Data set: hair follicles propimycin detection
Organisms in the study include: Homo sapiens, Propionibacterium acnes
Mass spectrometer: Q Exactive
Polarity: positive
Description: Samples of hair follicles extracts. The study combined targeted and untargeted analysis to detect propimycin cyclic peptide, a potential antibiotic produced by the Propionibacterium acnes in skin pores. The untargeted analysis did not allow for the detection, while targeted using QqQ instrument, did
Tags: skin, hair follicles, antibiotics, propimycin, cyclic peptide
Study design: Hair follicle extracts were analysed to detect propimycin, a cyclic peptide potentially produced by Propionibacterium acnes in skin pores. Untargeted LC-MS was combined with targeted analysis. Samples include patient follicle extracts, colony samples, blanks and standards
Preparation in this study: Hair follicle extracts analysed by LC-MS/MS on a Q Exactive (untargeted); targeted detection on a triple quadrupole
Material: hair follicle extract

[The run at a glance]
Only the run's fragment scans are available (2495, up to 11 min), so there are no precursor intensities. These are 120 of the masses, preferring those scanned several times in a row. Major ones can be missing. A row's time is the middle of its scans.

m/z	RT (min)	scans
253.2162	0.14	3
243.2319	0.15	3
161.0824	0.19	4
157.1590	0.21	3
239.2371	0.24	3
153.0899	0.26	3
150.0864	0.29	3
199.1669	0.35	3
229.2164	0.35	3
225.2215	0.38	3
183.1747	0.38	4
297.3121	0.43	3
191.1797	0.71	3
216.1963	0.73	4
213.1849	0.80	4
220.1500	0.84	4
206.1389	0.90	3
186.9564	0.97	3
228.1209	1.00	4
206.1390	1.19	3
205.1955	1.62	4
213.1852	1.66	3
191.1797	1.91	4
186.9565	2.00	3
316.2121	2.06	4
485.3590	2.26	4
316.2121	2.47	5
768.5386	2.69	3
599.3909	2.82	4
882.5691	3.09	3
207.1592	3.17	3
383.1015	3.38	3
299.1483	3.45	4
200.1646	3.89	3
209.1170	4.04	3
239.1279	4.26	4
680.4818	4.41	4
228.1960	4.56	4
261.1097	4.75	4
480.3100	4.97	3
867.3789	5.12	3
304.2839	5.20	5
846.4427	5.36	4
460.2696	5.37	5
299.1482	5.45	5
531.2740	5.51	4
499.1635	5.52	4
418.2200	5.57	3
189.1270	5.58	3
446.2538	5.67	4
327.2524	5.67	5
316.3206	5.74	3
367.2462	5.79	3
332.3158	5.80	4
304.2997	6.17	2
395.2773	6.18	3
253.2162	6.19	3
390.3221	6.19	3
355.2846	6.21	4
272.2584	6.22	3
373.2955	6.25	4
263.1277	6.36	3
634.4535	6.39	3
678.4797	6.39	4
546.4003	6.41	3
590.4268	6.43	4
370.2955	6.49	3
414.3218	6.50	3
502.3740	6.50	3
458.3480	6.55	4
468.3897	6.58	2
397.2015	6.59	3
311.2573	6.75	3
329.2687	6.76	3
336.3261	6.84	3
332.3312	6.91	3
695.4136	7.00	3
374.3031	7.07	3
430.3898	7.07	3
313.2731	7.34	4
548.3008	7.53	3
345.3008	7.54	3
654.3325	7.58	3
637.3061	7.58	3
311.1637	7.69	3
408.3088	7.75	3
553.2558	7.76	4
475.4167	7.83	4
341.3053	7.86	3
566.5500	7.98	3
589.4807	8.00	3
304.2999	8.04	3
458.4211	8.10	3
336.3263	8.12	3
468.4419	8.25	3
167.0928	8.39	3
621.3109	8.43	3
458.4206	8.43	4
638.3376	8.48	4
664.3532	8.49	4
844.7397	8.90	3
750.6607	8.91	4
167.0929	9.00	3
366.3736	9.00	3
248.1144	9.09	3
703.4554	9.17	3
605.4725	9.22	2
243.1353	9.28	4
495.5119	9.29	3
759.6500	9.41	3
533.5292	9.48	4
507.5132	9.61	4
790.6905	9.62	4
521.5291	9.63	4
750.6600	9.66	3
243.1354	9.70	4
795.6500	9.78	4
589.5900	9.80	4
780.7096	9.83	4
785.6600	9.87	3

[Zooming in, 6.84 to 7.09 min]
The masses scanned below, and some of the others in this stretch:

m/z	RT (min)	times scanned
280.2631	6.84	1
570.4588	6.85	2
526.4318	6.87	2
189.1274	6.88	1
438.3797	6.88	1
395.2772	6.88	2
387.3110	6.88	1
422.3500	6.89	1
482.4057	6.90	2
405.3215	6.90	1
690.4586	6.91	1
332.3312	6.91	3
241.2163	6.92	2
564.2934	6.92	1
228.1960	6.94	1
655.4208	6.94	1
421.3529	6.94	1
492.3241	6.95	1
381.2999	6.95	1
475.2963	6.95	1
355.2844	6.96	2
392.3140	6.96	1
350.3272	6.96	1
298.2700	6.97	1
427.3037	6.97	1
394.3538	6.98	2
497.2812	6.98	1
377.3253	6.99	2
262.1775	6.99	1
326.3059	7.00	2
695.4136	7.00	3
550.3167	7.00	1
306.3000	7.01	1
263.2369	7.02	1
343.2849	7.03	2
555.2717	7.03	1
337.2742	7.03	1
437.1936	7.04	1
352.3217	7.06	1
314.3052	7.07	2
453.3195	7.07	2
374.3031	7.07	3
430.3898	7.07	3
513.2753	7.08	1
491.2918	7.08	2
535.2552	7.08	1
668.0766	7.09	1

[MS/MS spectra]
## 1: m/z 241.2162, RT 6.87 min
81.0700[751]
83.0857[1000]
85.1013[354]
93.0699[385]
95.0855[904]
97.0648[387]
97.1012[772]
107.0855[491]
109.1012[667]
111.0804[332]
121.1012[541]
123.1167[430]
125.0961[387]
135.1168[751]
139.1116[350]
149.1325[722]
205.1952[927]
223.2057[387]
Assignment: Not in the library, but it fragments like Lactobacillic acid (CCCCCCC1CC1CCCCCCCCCC(=O)O) offset by -56.0626 = -C4H8. Formula C15H28O2, [M+H]+. Treat the relationship as a lead only.
Assigned peaks:
  223.2057: C15H27O+ loss of H2O
  205.1952: C15H25+ loss of 2 H2O
  139.1116: C9H15O+
  125.0961: C8H13O+
  111.0804: C7H11O+
  109.1012: C8H13+
  107.0855: C8H11+
  97.1012: C7H13+
  97.0648: C6H9O+
  95.0855: C7H11+
  93.0699: C7H9+
  85.1013: C6H13+
  83.0857: C6H11+
  81.0700: C6H9+

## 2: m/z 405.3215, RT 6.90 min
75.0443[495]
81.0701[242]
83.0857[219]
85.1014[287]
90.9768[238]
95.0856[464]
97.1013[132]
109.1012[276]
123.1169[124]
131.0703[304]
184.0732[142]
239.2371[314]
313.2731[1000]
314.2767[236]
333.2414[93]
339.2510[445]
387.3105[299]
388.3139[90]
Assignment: [M+H]+ of C22H44O6; a weak lead is [3-(2,3-dihydroxypropoxy)-2-hydroxypropyl] hexadecanoate, CCCCCCCCCCCCCCCC(=O)OCC(O)COCC(O)CO or something close to it. Class: Glycerolipids.
Assigned peaks:
  387.3105: C22H43O5+ loss of H2O
  313.2731: C19H37O3+ loss of C3H8O3
  239.2371: C16H31O+
  131.0703: C6H11O3+
  109.1012: C8H13+
  97.1013: C7H13+
  95.0856: C7H11+
  85.1014: C6H13+
  83.0857: C6H11+
  81.0701: C6H9+
  75.0443: C3H7O2+
Ranked candidates for C22H44O6 [M+H]+:
  [3-(2,3-dihydroxypropoxy)-2-hydroxypropyl] hexadecanoate, CCCCCCCCCCCCCCCC(=O)OCC(O)COCC(O)CO, p=29%
  CCCCCCCCCCCCCCCC(=O)OC(CO)COCC(O)CO (in silico), p=3%
  not listed, p=68%

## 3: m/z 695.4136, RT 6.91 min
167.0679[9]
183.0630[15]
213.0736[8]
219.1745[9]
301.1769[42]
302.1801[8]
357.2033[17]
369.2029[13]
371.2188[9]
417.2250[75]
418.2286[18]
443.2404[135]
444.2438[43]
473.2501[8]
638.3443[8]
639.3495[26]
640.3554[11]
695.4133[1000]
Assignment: C39H60NaO9+; most likely C39H60O9 as [M+Na]+. No structure assigned. Class: Benzene and substituted derivatives.
Assigned peaks:
  695.4133: precursor
  639.3495: C35H52NaO9+ loss of C4H8
  473.2501: C25H38NaO7+
  443.2404: C24H36NaO6+
  417.2250: C22H34NaO6+
  371.2188: C21H32NaO4+
  369.2029: C21H30NaO4+
  357.2033: C20H30NaO4+
  301.1769: C17H26NaO3+
  219.1745: C15H23O+
  213.0736: C8H14NaO5+
  183.0630: C7H12NaO4+
  167.0679: C7H12NaO3+

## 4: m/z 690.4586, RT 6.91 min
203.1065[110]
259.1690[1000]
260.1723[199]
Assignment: C39H64NO9+; most likely C39H60O9 as [M+NH4]+. No structure assigned. Class: Benzene and substituted derivatives. This ion alone may not settle the call.
Assigned peaks:
  259.1690: C17H23O2+
  203.1065: C13H15O2+

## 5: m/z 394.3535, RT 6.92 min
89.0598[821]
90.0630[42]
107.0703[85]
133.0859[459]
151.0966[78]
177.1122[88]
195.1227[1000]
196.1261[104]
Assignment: C21H48NO5+; most likely C21H44O5 as [M+NH4]+. No structure assigned. Class: Organooxygen compounds.
Assigned peaks:
  195.1227: C8H19O5+
  151.0966: C6H15O4+
  107.0703: C4H11O3+
Ranked candidates for C21H44O5 [M+NH4]+:
  2-[2-[2-(2-tridecoxyethoxy)ethoxy]ethoxy]ethanol, CCCCCCCCCCCCCOCCOCCOCCOCCO, p=13%
  2-[2-[2-(2-tridecan-7-yloxyethoxy)ethoxy]ethoxy]ethanol, CCCCCCC(CCCCCC)OCCOCCOCCOCCO, p=6%
  CCCCCCCCCCCC(C)OCCOCCOCCOCCO (in silico), p=4%
  not listed, p=77%

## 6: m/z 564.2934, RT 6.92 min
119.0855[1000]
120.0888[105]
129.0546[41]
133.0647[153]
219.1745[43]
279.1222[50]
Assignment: Tentative composition C33H42NO7+.
Assigned peaks:
  279.1222: C15H19O5+
  219.1745: C15H23O+
  133.0647: C9H9O+
  129.0546: C6H9O3+
  119.0855: C9H11+

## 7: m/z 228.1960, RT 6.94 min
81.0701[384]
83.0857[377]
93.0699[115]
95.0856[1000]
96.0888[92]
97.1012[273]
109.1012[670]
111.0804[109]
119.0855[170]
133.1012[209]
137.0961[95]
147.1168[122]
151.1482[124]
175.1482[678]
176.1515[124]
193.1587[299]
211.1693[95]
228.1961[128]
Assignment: Composition C13H26NO2+; not identified further. Class: Fatty Acyls.
Assigned peaks:
  228.1961: precursor
  211.1693: C13H23O2+ loss of NH3
  193.1587: C13H21O+ loss of H2O + NH3
  175.1482: C13H19+ loss of 2 H2O + NH3
  151.1482: C11H19+ loss of C2H7NO2
  147.1168: C11H15+
  133.1012: C10H13+
  119.0855: C9H11+
  111.0804: C7H11O+
  109.1012: C8H13+
  97.1012: C7H13+
  95.0856: C7H11+
  93.0699: C7H9+
  83.0857: C6H11+
  81.0701: C6H9+

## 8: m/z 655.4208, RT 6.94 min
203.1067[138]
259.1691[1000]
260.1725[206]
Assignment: Formula candidates: C40H55N4O4+ 0.11.

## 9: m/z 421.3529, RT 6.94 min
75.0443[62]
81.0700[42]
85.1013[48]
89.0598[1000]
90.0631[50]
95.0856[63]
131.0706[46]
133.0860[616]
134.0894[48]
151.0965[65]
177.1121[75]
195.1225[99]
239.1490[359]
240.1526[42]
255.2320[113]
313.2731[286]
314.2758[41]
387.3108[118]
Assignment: C23H49O6+; most likely C23H48O6 as [M+H]+. No structure assigned. Class: Organooxygen compounds.
Assigned peaks:
  387.3108: C22H43O5+
  239.1490: C10H23O6+
  195.1225: C8H19O5+
  151.0965: C6H15O4+
  131.0706: C6H11O3+
  95.0856: C7H11+
  85.1013: C6H13+
  81.0700: C6H9+
  75.0443: C3H7O2+

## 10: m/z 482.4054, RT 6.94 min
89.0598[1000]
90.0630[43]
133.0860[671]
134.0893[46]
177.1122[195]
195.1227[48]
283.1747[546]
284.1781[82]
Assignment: C25H56NO7+; most likely C25H52O7 as [M+NH4]+. No structure assigned. Class: Organooxygen compounds.
Assigned peaks:
  283.1747: C12H27O7+
  195.1227: C8H19O5+
Ranked candidates for C25H52O7 [M+NH4]+:
  CCCCCCCCCCCCCOCCOCCOCCOCCOCCOCCO, p=27%
  CCCCCCCCCCCC(C)OCCOCCOCCOCCOCCOCCO (in silico), p=8%
  not listed, p=65%

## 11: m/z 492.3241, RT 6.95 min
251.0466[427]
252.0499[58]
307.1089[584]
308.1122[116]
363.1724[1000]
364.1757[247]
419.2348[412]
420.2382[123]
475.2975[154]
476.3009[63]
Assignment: Tentatively bis(2,4-ditert-butylphenyl) hydrogen phosphate, CC(C)(C)c1ccc(OP(=O)(O)Oc2ccc(C(C)(C)C)cc2C(C)(C)C)c(C(C)(C)C)c1 (C28H43O4P, [M+NH4]+). Class: Organic phosphoric acids and derivatives.
Assigned peaks:
  475.2975: C28H44O4P+ loss of NH3
  419.2348: C24H36O4P+ loss of C4H11N
  363.1724: C20H28O4P+
  307.1089: C16H20O4P+
  251.0466: C12H12O4P+
Ranked candidates for C28H43O4P [M+NH4]+:
  bis(2,4-ditert-butylphenyl) hydrogen phosphate, CC(C)(C)c1ccc(OP(=O)(O)Oc2ccc(C(C)(C)C)cc2C(C)(C)C)c(C(C)(C)C)c1, p=64%
  bis(2,6-ditert-butylphenyl) hydrogen phosphate, CC(C)(C)c1cccc(C(C)(C)C)c1OP(=O)(O)Oc1c(C(C)(C)C)cccc1C(C)(C)C, p=4%
  bis(3,5-ditert-butylphenyl) hydrogen phosphate, CC(C)(C)c1cc(OP(=O)(O)Oc2cc(C(C)(C)C)cc(C(C)(C)C)c2)cc(C(C)(C)C)c1, p=3%
  not listed, p=29%

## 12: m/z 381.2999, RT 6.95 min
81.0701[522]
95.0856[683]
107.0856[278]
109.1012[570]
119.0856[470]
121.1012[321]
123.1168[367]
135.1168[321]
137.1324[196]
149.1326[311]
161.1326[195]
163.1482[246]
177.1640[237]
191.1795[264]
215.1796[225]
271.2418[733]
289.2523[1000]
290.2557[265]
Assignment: C23H41O4+; most likely C23H40O4 as [M+H]+. No structure assigned.
Assigned peaks:
  289.2523: C20H33O+ loss of C3H8O3
  271.2418: C20H31+
  191.1795: C14H23+
  177.1640: C13H21+
  163.1482: C12H19+
  161.1326: C12H17+
  149.1326: C11H17+
  137.1324: C10H17+
  119.0856: C9H11+
  109.1012: C8H13+
  107.0856: C8H11+
  95.0856: C7H11+
  81.0701: C6H9+

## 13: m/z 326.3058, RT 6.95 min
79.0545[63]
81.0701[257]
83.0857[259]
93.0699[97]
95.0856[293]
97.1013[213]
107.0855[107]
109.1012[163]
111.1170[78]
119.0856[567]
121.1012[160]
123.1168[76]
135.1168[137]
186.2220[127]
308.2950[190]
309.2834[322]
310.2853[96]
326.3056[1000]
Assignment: Tentatively the lipid NAE 18:1 (C20H39NO2, [M+H]+).
Assigned peaks:
  326.3056: precursor
  308.2950: C20H38NO+ loss of H2O
  186.2220: C12H28N+
  119.0856: C9H11+
  111.1170: C8H15+
  109.1012: C8H13+
  107.0855: C8H11+
  97.1013: C7H13+
  95.0856: C7H11+
  93.0699: C7H9+
  83.0857: C6H11+
  81.0701: C6H9+
  79.0545: C6H7+

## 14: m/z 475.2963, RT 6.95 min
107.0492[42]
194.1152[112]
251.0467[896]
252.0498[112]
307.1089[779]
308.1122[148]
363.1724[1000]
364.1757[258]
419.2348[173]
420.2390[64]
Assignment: Elutes with scan 11, and together they fit one molecule, C28H43O4P, as [M+NH4]+ there and [M+H]+ here. The ion is then C28H44O4P+.
Assigned peaks:
  419.2348: C24H36O4P+ loss of C4H8
  363.1724: C20H28O4P+
  307.1089: C16H20O4P+
  251.0467: C12H12O4P+
  107.0492: C7H7O+

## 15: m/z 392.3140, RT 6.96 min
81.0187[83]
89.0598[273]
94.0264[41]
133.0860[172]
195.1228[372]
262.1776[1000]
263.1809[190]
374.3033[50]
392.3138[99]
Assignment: Tentative composition C22H43NNaO3+.
Assigned peaks:
  392.3138: precursor
  374.3033: C22H41NNaO2+ loss of H2O
  262.1776: C14H25NNaO2+
  94.0264: C3H5NNaO+

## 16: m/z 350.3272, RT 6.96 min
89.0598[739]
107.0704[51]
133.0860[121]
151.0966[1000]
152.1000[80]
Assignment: [M+NH4]+ of C19H40O4; a weak lead is 2-[2-(2-tridecoxyethoxy)ethoxy]ethanol, CCCCCCCCCCCCCOCCOCCOCCO or something close to it. Class: Organooxygen compounds.
Assigned peaks:
  151.0966: C6H15O4+
  107.0704: C4H11O3+

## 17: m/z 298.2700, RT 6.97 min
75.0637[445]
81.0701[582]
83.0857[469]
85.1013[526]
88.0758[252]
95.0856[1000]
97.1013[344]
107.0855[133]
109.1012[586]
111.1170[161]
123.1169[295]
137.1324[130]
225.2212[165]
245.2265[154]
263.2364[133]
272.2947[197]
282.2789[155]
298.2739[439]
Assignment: Small ions: 97.1013 C7H13+, 95.0856 C7H11+, 88.0758 C4H10NO+, 85.1013 C6H13+, 83.0857 C6H11+, 81.0701 C6H9+.

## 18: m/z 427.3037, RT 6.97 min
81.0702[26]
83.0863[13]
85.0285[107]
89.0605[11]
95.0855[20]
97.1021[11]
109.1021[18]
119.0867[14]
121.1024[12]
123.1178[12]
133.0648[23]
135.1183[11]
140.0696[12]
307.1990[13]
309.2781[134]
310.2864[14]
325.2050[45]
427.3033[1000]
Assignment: Elutes with scan 2, and together they fit one molecule, C22H44O6, as [M+H]+ there and [M+Na]+ here. The ion is then C22H44NaO6+.
Assigned peaks:
  427.3033: precursor
  133.0648: C9H9O+
  109.1021: C8H13+
  97.1021: C7H13+
  95.0855: C7H11+
  85.0285: C4H5O2+
  83.0863: C6H11+
  81.0702: C6H9+

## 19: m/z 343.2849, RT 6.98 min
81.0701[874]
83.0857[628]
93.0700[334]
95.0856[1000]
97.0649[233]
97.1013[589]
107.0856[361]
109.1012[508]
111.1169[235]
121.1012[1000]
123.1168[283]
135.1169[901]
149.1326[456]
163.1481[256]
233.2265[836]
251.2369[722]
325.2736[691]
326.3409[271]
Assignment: Lipid MG 17:1 (C20H38O4, [M+H]+); chains and positions are not fixed.
Assigned peaks:
  325.2736: C20H37O3+ loss of H2O
  251.2369: C17H31O+ loss of C3H8O3
  233.2265: C17H29+
  163.1481: C12H19+
  149.1326: C11H17+
  111.1169: C8H15+
  109.1012: C8H13+
  107.0856: C8H11+
  97.1013: C7H13+
  97.0649: C6H9O+
  95.0856: C7H11+
  93.0700: C7H9+
  83.0857: C6H11+
  81.0701: C6H9+

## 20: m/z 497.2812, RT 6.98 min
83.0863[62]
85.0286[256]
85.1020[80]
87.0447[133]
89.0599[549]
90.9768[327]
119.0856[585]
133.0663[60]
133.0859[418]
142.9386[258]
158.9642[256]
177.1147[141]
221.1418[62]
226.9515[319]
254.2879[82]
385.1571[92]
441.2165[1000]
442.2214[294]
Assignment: Elutes with scan 11, and the two masses fit one molecule, C28H43O4P, as [M+NH4]+ there and [M+Na]+ here. From this scan alone: Small ions: 119.0856 C9H11+, 89.0599 C4H9O2+, 87.0447 C4H7O2+, 85.1020 C6H13+, 85.0286 C4H5O2+, 83.0863 C6H11+.

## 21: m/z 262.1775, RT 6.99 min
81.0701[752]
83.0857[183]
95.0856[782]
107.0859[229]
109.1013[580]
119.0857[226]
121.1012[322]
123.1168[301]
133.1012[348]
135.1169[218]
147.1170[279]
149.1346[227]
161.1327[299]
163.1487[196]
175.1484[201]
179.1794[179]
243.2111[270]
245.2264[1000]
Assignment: Small ions: 163.1487 C12H19+, 109.1013 C8H13+, 107.0859 C8H11+, 95.0856 C7H11+, 83.0857 C6H11+, 81.0701 C6H9+.

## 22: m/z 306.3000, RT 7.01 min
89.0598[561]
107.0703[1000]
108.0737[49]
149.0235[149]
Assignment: [M+NH4]+ of C17H36O3; a weak lead is 2-(2-tridecoxyethoxy)ethanol, CCCCCCCCCCCCCOCCOCCO or something close to it.
Assigned peaks:
  107.0703: C4H11O3+

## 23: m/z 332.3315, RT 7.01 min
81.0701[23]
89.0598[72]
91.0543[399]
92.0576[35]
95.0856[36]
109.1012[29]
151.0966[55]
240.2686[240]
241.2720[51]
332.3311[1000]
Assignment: [M]+ of C23H42N: Benzyl-dimethyl-tetradecylammonium, CCCCCCCCCCCCCC[N+](C)(C)Cc1ccccc1, or an isomer much like it. Class: Benzene and substituted derivatives.
Assigned peaks:
  332.3311: precursor
  240.2686: C16H34N+ loss of C7H8
  109.1012: C8H13+
  95.0856: C7H11+
  91.0543: C7H7+
  81.0701: C6H9+

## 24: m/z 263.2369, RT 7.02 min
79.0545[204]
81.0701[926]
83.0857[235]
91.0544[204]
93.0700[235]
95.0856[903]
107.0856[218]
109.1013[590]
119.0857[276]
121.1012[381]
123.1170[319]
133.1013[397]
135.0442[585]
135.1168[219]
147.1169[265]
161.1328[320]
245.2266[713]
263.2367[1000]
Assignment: Composition C18H31O+; not identified further. Class: Fatty Acyls. Possibly formed in the source.
Assigned peaks:
  263.2367: precursor
  245.2266: C18H29+ loss of H2O
  161.1328: C12H17+
  147.1169: C11H15+
  133.1013: C10H13+
  119.0857: C9H11+
  109.1013: C8H13+
  107.0856: C8H11+
  95.0856: C7H11+
  93.0700: C7H9+
  91.0544: C7H7+
  83.0857: C6H11+
  81.0701: C6H9+
  79.0545: C6H7+

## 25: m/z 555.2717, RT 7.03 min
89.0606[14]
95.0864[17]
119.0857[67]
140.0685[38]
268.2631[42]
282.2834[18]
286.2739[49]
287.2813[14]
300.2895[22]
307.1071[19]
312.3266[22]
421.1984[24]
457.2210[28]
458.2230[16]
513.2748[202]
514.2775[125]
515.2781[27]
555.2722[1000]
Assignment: Small ions: 119.0857 C9H11+, 95.0864 C7H11+, 89.0606 C4H9O2+.

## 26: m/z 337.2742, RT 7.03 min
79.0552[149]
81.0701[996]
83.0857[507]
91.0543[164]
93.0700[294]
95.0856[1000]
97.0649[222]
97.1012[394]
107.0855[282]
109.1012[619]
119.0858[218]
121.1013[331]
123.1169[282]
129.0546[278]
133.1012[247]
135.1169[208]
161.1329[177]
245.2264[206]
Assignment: Formula candidates: C21H37O3+ 0.90. Assuming C21H37O3+: assigned product ions: 245.2264 C18H29+, 161.1329 C12H17+, 133.1012 C10H13+, 129.0546 C6H9O3+, 119.0858 C9H11+, 109.1012 C8H13+, 107.0855 C8H11+, 97.1012 C7H13+, 97.0649 C6H9O+, 95.0856 C7H11+, 93.0700 C7H9+, 91.0543 C7H7+, 83.0857 C6H11+, 81.0701 C6H9+, 79.0552 C6H7+.

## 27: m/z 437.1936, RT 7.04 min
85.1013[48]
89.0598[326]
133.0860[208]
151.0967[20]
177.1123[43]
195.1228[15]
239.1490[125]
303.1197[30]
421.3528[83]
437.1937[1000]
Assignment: Tentative composition C24H30NaO6+. This ion alone may not settle the call.
Assigned peaks:
  437.1937: precursor
  303.1197: C15H20NaO5+
  239.1490: C10H23O6+
  195.1228: C8H19O5+
  151.0967: C6H15O4+
  85.1013: C6H13+

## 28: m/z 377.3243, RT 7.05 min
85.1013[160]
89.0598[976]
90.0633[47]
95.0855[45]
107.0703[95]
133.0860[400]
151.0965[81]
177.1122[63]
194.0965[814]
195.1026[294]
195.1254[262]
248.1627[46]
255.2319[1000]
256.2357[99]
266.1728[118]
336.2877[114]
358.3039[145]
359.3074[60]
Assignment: Composition C21H45O5+; not identified further. A better scan would help confirm this.

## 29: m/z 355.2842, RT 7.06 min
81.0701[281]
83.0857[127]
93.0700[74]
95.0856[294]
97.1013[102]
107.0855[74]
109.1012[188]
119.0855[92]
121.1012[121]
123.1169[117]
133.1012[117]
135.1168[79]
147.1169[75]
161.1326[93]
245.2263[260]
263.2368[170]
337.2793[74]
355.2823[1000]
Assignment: C21H39O4+; most likely C21H38O4 as [M+H]+. No structure assigned.
Assigned peaks:
  355.2823: precursor
  263.2368: C18H31O+ loss of C3H8O3
  245.2263: C18H29+
  161.1326: C12H17+
  147.1169: C11H15+
  133.1012: C10H13+
  119.0855: C9H11+
  109.1012: C8H13+
  107.0855: C8H11+
  97.1013: C7H13+
  95.0856: C7H11+
  93.0700: C7H9+
  83.0857: C6H11+
  81.0701: C6H9+

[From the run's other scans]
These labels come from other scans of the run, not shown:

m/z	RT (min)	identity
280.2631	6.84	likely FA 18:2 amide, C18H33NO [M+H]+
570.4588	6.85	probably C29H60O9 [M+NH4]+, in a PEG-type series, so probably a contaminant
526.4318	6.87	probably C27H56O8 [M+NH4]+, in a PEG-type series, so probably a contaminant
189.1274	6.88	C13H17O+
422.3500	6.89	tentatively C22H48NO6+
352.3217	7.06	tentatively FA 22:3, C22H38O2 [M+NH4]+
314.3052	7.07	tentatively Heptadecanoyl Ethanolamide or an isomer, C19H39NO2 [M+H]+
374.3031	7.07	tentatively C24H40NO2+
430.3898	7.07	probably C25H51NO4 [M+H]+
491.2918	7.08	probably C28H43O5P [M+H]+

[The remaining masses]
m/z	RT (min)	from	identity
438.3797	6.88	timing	probably [M+NH4]+ of the molecule that gives 421.3529 (C23H48O6)
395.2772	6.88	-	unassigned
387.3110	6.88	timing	probably [M+H-H2O]+ of the molecule that gives 405.3215 (C22H44O6), usually a lab contaminant
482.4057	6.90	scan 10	probably C25H52O7 [M+NH4]+, in a PEG-type series, so probably a contaminant
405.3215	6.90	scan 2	tentatively [3-(2,3-dihydroxypropoxy)-2-hydroxypropyl] hexadecanoate or an isomer, C22H44O6 [M+H]+, usually a lab contaminant
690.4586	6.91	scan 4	probably C39H60O9 [M+NH4]+
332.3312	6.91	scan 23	Benzyl-dimethyl-tetradecylammonium or an isomer, C23H42N [M]+, usually a lab contaminant
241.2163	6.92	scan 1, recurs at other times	probably C15H28O2 [M+H]+ (perhaps background, or a peak's tail)
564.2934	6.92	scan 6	tentatively C33H42NO7+
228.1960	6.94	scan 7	C13H26NO2+
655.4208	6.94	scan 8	unassigned
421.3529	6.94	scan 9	probably C23H48O6 [M+H]+
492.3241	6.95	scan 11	tentatively bis(2,4-ditert-butylphenyl) hydrogen phosphate, C28H43O4P [M+NH4]+, usually a lab contaminant
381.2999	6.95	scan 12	probably C23H40O4 [M+H]+
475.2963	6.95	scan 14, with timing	probably [M+H]+ of the molecule that gives 492.3241 (C28H43O4P), usually a lab contaminant
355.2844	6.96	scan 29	probably C21H38O4 [M+H]+
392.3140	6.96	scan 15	tentatively C22H43NNaO3+
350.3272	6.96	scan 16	tentatively 2-[2-(2-tridecoxyethoxy)ethoxy]ethanol or an isomer, C19H40O4 [M+NH4]+, usually a lab contaminant
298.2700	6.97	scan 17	unassigned
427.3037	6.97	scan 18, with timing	probably [M+Na]+ of the molecule that gives 405.3215 (C22H44O6), usually a lab contaminant
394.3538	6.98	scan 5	probably C21H44O5 [M+NH4]+, in a PEG-type series, so probably a contaminant
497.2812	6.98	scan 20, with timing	probably [M+Na]+ of the molecule that gives 492.3241 (C28H43O4P), usually a lab contaminant
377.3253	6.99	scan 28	probably C21H45O5+
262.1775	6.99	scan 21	unassigned
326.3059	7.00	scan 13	tentatively NAE 18:1, C20H39NO2 [M+H]+
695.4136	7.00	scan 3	probably C39H60O9 [M+Na]+
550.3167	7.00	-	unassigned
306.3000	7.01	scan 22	tentatively 2-(2-tridecoxyethoxy)ethanol or an isomer, C17H36O3 [M+NH4]+, usually a lab contaminant
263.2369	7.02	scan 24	C18H31O+
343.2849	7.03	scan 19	MG 17:1, C20H38O4 [M+H]+
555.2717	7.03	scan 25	unassigned
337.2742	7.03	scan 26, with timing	probably [M+H-H2O]+ of the molecule that gives 355.2844 (C21H38O4)
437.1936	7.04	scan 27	tentatively C24H30NaO6+
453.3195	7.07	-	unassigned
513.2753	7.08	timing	probably [M+Na]+ of the molecule that gives 491.2918 (C28H43O5P)
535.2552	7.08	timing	probably [M+2Na-H]+ of the molecule that gives 491.2918 (C28H43O5P)
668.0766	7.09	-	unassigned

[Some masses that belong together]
- At 6.90 min, 3 masses probably come from one molecule, tentatively [3-(2,3-dihydroxypropoxy)-2-hydroxypropyl] hexadecanoate or an isomer (C22H44O6), usually a lab contaminant: 405.3215 [M+H]+, 427.3037 [M+Na]+ and 387.3110 [M+H-H2O]+.
- At 6.94 min, 2 masses probably come from one molecule, C23H48O6: 421.3529 [M+H]+ and 438.3797 [M+NH4]+.
- At 6.95 min, 3 masses probably come from one molecule, tentatively bis(2,4-ditert-butylphenyl) hydrogen phosphate (C28H43O4P), usually a lab contaminant: 492.3241 [M+NH4]+, 475.2963 [M+H]+ and 497.2812 [M+Na]+.
- At 6.96 min, 2 masses probably come from one molecule, C21H38O4: 355.2844 [M+H]+ and 337.2742 [M+H-H2O]+.
- At 7.08 min, 3 masses probably come from one molecule, C28H43O5P: 491.2918 [M+H]+, 513.2753 [M+Na]+ and 535.2552 [M+2Na-H]+.